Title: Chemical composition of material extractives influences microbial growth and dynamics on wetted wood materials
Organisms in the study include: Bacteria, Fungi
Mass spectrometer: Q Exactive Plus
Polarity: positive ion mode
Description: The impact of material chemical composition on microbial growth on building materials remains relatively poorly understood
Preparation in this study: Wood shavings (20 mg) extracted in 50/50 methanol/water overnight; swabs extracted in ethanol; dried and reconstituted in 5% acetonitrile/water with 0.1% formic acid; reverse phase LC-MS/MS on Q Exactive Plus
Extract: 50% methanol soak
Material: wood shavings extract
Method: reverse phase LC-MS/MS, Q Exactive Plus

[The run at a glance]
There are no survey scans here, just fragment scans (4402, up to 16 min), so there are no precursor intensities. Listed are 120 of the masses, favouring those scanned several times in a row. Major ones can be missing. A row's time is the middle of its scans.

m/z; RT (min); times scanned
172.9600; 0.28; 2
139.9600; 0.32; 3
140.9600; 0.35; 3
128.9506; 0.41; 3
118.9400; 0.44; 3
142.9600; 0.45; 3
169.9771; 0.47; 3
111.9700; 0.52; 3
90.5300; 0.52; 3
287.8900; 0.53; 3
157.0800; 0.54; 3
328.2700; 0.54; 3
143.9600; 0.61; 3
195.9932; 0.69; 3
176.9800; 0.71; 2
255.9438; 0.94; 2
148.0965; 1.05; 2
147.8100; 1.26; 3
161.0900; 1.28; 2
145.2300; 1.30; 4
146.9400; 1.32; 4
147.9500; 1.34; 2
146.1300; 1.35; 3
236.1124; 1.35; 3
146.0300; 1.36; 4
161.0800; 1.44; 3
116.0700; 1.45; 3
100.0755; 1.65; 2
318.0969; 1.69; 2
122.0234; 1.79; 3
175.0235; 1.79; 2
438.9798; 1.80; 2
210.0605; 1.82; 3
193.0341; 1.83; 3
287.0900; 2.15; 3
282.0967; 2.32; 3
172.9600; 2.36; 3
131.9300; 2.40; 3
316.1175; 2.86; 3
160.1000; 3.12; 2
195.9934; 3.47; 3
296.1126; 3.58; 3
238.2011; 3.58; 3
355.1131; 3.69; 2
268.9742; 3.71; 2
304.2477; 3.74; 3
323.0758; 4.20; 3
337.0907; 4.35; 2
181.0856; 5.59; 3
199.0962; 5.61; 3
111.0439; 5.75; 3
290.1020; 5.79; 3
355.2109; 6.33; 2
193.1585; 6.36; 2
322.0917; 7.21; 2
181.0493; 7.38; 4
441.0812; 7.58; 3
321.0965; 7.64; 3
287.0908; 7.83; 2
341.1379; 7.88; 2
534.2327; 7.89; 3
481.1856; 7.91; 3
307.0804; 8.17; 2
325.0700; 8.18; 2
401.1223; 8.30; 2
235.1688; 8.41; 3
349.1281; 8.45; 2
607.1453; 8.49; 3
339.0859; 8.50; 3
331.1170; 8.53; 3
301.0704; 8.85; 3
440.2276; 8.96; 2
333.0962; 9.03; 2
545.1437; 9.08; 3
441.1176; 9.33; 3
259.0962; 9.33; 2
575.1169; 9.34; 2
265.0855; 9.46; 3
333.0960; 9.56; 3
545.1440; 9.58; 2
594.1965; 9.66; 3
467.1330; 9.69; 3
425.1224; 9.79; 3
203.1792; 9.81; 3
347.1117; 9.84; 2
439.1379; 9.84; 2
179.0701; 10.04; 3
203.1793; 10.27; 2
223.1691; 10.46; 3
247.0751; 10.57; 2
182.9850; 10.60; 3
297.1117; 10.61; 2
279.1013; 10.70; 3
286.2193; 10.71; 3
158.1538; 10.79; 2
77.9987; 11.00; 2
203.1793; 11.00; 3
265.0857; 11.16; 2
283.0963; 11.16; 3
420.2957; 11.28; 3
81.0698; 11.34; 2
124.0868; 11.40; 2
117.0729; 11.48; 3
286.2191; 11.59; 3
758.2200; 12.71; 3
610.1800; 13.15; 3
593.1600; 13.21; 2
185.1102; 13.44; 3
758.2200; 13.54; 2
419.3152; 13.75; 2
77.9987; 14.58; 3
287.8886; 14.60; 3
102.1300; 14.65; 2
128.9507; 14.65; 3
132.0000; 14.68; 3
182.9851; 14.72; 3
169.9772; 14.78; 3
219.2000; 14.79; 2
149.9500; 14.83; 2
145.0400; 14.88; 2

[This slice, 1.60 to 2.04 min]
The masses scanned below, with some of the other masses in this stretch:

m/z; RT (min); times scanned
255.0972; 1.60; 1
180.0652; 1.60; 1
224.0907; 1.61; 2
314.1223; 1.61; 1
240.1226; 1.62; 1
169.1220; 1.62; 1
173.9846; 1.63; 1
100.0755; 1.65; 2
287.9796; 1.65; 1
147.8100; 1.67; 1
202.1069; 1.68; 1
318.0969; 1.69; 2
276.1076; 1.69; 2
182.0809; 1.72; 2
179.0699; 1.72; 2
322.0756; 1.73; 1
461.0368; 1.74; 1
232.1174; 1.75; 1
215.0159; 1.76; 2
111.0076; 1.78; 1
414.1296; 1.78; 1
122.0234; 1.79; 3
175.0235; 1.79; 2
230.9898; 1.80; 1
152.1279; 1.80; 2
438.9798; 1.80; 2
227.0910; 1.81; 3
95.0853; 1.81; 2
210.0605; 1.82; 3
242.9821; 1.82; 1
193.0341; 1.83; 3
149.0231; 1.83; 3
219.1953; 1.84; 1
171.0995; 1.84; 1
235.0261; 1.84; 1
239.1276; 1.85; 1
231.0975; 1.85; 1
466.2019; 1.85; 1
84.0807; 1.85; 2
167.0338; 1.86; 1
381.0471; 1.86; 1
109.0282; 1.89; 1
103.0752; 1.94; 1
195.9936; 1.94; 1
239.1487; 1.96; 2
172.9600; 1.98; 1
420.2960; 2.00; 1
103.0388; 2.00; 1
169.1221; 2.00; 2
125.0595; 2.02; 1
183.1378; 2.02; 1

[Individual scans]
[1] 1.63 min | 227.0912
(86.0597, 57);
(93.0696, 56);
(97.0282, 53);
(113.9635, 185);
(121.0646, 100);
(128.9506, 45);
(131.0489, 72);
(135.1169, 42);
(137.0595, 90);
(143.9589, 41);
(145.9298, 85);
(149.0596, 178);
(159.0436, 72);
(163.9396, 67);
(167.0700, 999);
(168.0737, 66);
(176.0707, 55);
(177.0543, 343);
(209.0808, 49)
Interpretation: C11H15O5+; most likely C11H14O5 as [M+H]+. No structure assigned.
Peak assignments: m/z 93.0696 C7H9+; m/z 97.0282 C5H5O2+; m/z 121.0646 C8H9O+; m/z 131.0489 C9H7O+; m/z 137.0595 C8H9O2+; m/z 149.0596 C9H9O2+; m/z 159.0436 C10H7O2+; m/z 167.0700 C9H11O3+; m/z 177.0543 C10H9O3+; m/z 209.0808 C11H13O4+

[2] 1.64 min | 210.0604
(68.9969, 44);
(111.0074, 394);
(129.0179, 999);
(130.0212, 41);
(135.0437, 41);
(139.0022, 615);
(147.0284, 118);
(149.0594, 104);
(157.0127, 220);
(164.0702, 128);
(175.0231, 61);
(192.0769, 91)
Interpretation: [M+NH4]+ of C6H8O7, probably Citric acid, O=C(O)CC(O)(CC(=O)O)C(=O)O.
Peak assignments: m/z 68.9969 C3HO2+; m/z 111.0074 C5H3O3+; m/z 129.0179 C5H5O4+; m/z 147.0284 C5H7O5+; m/z 157.0127 C6H5O5+; m/z 175.0231 C6H7O6+
Possible structures for C6H8O7 [M+NH4]+ (probability): Citric acid, O=C(O)CC(O)(CC(=O)O)C(=O)O, p=0.81; something else, p=0.19

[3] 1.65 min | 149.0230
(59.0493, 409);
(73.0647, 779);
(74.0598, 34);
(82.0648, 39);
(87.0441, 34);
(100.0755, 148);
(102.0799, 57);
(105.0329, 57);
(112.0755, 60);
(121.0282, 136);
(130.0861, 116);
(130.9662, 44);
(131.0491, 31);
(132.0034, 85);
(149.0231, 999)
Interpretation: Composition C8H5O3+; not identified further. A better scan would help confirm this.

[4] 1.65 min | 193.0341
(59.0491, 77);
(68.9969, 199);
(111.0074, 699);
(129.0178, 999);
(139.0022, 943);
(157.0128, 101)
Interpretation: Comes out with scan 2, and together they fit one molecule, C6H8O7, as [M+NH4]+ there and [M+H]+ here. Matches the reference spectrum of Citric acid. Formula C6H8O7, ion [M+H]+, structure O=C(O)CC(O)(CC(=O)O)C(=O)O.
Peak assignments: m/z 68.9969 C3HO2+; m/z 111.0074 C5H3O3+; m/z 129.0178 C5H5O4+; m/z 157.0128 C6H5O5+

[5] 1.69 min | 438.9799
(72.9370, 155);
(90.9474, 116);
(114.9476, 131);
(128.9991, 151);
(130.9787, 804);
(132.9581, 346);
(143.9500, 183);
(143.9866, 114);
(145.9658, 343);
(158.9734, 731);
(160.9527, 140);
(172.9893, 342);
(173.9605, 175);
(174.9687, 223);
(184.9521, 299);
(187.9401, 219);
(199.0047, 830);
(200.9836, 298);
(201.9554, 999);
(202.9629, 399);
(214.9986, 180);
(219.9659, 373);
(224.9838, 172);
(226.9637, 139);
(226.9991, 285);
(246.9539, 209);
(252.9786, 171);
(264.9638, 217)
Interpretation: Likely inorganic or metal-containing ion.

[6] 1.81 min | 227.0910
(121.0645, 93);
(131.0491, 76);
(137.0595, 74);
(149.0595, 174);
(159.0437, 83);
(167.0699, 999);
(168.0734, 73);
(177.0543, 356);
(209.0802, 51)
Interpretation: C11H15O5+; most likely C11H14O5 as [M+H]+. No structure assigned.
Peak assignments: m/z 121.0645 C8H9O+; m/z 131.0491 C9H7O+; m/z 137.0595 C8H9O2+; m/z 149.0595 C9H9O2+; m/z 159.0437 C10H7O2+; m/z 167.0699 C9H11O3+; m/z 177.0543 C10H9O3+; m/z 209.0802 C11H13O4+

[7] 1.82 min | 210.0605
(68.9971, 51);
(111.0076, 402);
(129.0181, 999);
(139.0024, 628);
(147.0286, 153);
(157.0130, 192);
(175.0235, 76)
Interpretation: Level 2: Citric acid | C6H8O7 | [M+NH4]+ | O=C(O)CC(O)(CC(=O)O)C(=O)O.
Peak assignments: m/z 68.9971 C3HO2+; m/z 111.0076 C5H3O3+; m/z 129.0181 C5H5O4+; m/z 147.0286 C5H7O5+; m/z 157.0130 C6H5O5+; m/z 175.0235 C6H7O6+

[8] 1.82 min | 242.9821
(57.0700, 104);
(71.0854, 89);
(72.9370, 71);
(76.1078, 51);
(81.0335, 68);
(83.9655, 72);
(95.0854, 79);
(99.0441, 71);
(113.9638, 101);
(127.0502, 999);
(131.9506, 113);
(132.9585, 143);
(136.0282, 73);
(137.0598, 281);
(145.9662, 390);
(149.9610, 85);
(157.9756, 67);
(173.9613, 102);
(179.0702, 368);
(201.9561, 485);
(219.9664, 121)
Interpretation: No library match. No formula scored well.

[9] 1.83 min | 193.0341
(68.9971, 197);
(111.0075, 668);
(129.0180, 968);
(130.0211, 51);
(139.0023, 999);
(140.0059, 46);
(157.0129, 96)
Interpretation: Comes out with scan 2, and together they fit one molecule, C6H8O7, as [M+NH4]+ there and [M+H]+ here. C6H8O7, seen as [M+H]+. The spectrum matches Citric acid, OC(=O)CC(O)(CC(=O)O)C(=O)O (MSI level 2).
Peak assignments: m/z 68.9971 C3HO2+; m/z 111.0075 C5H3O3+; m/z 129.0180 C5H5O4+; m/z 157.0129 C6H5O5+

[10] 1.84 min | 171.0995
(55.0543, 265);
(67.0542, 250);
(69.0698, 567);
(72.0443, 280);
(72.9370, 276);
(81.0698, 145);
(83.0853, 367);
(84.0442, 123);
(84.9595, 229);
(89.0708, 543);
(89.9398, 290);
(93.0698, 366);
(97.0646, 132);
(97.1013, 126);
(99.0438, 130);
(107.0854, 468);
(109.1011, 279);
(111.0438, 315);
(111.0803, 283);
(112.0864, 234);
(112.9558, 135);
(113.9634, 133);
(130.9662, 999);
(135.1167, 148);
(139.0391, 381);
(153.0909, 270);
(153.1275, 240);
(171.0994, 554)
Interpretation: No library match. No formula scored well. Small ions: 112.0864 C5H10N3+, 111.0803 C7H11O+, 111.0438 C6H7O2+, 107.0854 C8H11+, 99.0438 C5H7O2+, 97.0646 C6H9O+, 93.0698 C7H9+, 83.0853 C6H11+.

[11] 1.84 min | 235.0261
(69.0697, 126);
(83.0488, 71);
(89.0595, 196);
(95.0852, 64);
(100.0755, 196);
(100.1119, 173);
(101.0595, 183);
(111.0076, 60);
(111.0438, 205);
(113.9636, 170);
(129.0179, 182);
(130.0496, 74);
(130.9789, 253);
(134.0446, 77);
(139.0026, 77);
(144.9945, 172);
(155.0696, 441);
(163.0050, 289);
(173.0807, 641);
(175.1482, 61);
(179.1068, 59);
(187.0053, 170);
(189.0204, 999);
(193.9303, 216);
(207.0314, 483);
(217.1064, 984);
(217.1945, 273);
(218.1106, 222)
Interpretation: Probably not a sample metabolite as such: iron adduct ion, FeC7H15O5+. A better scan would help confirm this.

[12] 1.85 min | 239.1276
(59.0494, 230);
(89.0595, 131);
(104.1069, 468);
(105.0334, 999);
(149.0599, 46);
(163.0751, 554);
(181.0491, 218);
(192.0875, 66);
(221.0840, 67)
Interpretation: C13H19O4+; most likely C13H18O4 as [M+H]+. No structure assigned.
Peak assignments: m/z 59.0494 C3H7O+; m/z 89.0595 C4H9O2+; m/z 105.0334 C7H5O+; m/z 149.0599 C9H9O2+; m/z 163.0751 C10H11O2+; m/z 181.0491 C9H9O4+
Possible structures for C13H18O4 [M+H]+ (probability): 2-[2-(2-methoxyethoxy)ethoxy]-1-phenylethanone, COCCOCCOCC(=O)c1ccccc1, p=0.14; 1-(2-hydroxypropoxy)propan-2-yl benzoate, CC(O)COCC(C)OC(=O)c1ccccc1, p=0.09; something else, p=0.77

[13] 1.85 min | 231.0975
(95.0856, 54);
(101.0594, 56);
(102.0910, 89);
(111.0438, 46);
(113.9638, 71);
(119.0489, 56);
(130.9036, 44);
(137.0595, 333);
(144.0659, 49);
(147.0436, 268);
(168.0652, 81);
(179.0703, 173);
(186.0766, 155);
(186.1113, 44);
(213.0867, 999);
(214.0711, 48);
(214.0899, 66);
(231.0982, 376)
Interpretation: Tentative composition C9H15N2O5+.
Peak assignments: m/z 95.0856 C7H11+; m/z 101.0594 C5H9O2+; m/z 102.0910 C5H12NO+; m/z 111.0438 C6H7O2+; m/z 119.0489 C8H7O+; m/z 137.0595 C8H9O2+; m/z 144.0659 C6H10NO3+; m/z 168.0652 C8H10NO3+; m/z 186.0766 C8H12NO4+; m/z 213.0867 C9H13N2O4+; m/z 214.0711 C9H12NO5+; m/z 231.0982 C9H15N2O5+ (precursor)

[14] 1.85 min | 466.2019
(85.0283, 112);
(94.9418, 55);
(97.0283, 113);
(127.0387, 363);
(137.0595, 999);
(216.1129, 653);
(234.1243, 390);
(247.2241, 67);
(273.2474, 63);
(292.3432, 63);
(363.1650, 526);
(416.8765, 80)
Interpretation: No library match. Ranked ion formulas (unconfirmed): C18H32N3O11+ 0.31. Small ions: 127.0387 C6H7O3+, 97.0283 C5H5O2+, 85.0283 C4H5O2+.

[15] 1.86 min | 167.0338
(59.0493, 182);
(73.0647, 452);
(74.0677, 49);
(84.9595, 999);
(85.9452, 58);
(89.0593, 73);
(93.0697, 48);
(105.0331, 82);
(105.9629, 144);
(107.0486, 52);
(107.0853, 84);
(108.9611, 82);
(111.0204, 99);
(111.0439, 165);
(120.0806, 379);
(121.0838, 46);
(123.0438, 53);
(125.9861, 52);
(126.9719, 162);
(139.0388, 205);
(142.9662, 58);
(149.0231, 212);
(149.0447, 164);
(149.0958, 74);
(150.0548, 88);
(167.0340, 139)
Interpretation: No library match. No formula scored well. Losses from the precursor: H2O to 149.0231, CO to 139.0388. Small ions: 139.0388 C7H7O3+, 123.0438 C7H7O2+, 111.0439 C6H7O2+, 89.0593 C4H9O2+.

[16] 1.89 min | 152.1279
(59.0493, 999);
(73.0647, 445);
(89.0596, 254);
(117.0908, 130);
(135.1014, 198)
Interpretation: C6H18NO3+; most likely C6H14O3 as [M+NH4]+. No structure assigned. Class: Organooxygen compounds.
Peak assignments: m/z 59.0493 C3H7O+; m/z 73.0647 C4H9O+; m/z 89.0596 C4H9O2+; m/z 117.0908 C6H13O2+; m/z 135.1014 C6H15O3+

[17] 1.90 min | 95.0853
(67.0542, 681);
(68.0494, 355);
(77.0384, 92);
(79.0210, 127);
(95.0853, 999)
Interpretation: Composition C7H11+; not identified further.
Peak assignments: m/z 67.0542 C5H7+; m/z 95.0853 C7H11+ (precursor)

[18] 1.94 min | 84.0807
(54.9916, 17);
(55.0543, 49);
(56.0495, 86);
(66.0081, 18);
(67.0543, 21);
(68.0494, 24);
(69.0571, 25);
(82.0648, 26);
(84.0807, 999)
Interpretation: Composition C5H10N+; not identified further.
Peak assignments: m/z 55.0543 C4H7+; m/z 56.0495 C3H6N+; m/z 67.0543 C5H7+; m/z 68.0494 C4H6N+; m/z 84.0807 C5H10N+ (precursor)

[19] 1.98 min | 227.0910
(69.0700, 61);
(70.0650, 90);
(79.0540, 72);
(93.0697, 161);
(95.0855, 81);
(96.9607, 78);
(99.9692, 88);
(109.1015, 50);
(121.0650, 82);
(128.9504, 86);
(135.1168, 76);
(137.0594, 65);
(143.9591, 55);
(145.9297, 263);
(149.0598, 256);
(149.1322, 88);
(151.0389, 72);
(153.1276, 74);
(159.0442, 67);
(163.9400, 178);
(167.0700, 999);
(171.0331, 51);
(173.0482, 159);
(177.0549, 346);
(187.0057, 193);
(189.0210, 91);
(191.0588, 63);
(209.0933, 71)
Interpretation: Composition C11H15O5+; not identified further.
Peak assignments: m/z 69.0700 C5H9+; m/z 79.0540 C6H7+; m/z 93.0697 C7H9+; m/z 95.0855 C7H11+; m/z 109.1015 C8H13+; m/z 121.0650 C8H9O+; m/z 137.0594 C8H9O2+; m/z 149.0598 C9H9O2+; m/z 151.0389 C8H7O3+; m/z 159.0442 C10H7O2+; m/z 167.0700 C9H11O3+; m/z 177.0549 C10H9O3+

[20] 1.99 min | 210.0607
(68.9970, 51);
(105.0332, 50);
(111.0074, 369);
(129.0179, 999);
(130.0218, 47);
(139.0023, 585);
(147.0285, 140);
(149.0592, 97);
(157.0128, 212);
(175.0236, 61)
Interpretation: [M+NH4]+ of C6H8O7, probably Citric acid, O=C(O)CC(O)(CC(=O)O)C(=O)O.
Peak assignments: m/z 68.9970 C3HO2+; m/z 111.0074 C5H3O3+; m/z 129.0179 C5H5O4+; m/z 147.0285 C5H7O5+; m/z 157.0128 C6H5O5+; m/z 175.0236 C6H7O6+
Possible structures for C6H8O7 [M+NH4]+ (probability): Citric acid, O=C(O)CC(O)(CC(=O)O)C(=O)O, p=0.82; something else, p=0.18

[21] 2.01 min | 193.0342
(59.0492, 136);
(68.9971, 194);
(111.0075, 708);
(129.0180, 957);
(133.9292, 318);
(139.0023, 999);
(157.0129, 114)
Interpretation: This mass peaks at the same time as that of scan 2, and together they fit one molecule, C6H8O7, as [M+NH4]+ there and [M+H]+ here. Neutral formula C6H8O7 ([M+H]+); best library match Citric acid, SMILES O=C(O)CC(O)(CC(=O)O)C(=O)O.
Peak assignments: m/z 68.9971 C3HO2+; m/z 111.0075 C5H3O3+; m/z 129.0180 C5H5O4+; m/z 157.0129 C6H5O5+

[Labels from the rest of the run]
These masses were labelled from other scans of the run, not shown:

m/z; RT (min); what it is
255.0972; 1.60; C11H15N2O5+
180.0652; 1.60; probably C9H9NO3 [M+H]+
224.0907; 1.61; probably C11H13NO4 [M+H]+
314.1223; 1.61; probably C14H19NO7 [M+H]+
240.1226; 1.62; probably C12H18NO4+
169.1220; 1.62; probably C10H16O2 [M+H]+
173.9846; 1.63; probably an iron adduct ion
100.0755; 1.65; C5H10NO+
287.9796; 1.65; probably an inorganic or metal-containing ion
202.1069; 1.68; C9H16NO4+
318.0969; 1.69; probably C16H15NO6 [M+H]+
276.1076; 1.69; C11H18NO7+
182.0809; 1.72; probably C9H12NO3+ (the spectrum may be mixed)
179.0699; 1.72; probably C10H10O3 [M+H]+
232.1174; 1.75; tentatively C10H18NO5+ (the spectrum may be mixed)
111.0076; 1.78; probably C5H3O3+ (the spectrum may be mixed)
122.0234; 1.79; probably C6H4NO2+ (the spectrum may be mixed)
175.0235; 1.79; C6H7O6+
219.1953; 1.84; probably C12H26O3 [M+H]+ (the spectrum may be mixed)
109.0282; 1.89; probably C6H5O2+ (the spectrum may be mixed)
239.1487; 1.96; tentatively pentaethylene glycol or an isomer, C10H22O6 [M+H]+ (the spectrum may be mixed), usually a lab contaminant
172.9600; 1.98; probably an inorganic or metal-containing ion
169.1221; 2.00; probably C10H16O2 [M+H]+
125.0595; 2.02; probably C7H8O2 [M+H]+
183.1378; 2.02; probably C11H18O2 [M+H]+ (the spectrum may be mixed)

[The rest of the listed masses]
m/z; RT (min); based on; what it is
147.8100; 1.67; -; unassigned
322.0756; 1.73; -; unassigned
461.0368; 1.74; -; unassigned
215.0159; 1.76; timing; probably [M+Na]+ of the molecule that gives 193.0341 (putatively Citric acid)
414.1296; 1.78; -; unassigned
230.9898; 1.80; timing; probably [M+K]+ of the molecule that gives 193.0341 (putatively Citric acid)
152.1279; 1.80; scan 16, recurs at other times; probably C6H14O3 [M+NH4]+ (perhaps background, or a peak's tail)
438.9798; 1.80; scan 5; probably an inorganic or metal-containing ion
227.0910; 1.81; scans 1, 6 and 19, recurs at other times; probably C11H14O5 [M+H]+ (perhaps background, or a peak's tail)
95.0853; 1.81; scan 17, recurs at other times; C7H11+ (perhaps background, or a peak's tail)
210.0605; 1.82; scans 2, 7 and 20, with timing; probably [M+NH4]+ of the molecule that gives 193.0341 (putatively Citric acid)
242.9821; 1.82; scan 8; unassigned
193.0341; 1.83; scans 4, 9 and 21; putatively Citric acid, C6H8O7 [M+H]+
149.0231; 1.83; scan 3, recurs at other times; probably C8H5O3+ (perhaps background, or a peak's tail)
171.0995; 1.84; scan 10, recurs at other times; unassigned (perhaps background, or a peak's tail)
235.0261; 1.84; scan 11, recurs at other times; probably an iron adduct ion (perhaps background, or a peak's tail)
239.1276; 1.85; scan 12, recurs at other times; probably C13H18O4 [M+H]+ (perhaps background, or a peak's tail)
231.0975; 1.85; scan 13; tentatively C9H15N2O5+
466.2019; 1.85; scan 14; unassigned
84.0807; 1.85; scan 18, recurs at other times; C5H10N+ (perhaps background, or a peak's tail)
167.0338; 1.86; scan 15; unassigned
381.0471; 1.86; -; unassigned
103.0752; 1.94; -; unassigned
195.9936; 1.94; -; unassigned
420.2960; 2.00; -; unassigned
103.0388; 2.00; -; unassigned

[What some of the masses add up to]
- At 1.83 min, 4 masses probably come from one molecule, putatively Citric acid (C6H8O7): 193.0341 [M+H]+, 215.0159 [M+Na]+, 210.0605 [M+NH4]+ and 230.9898 [M+K]+.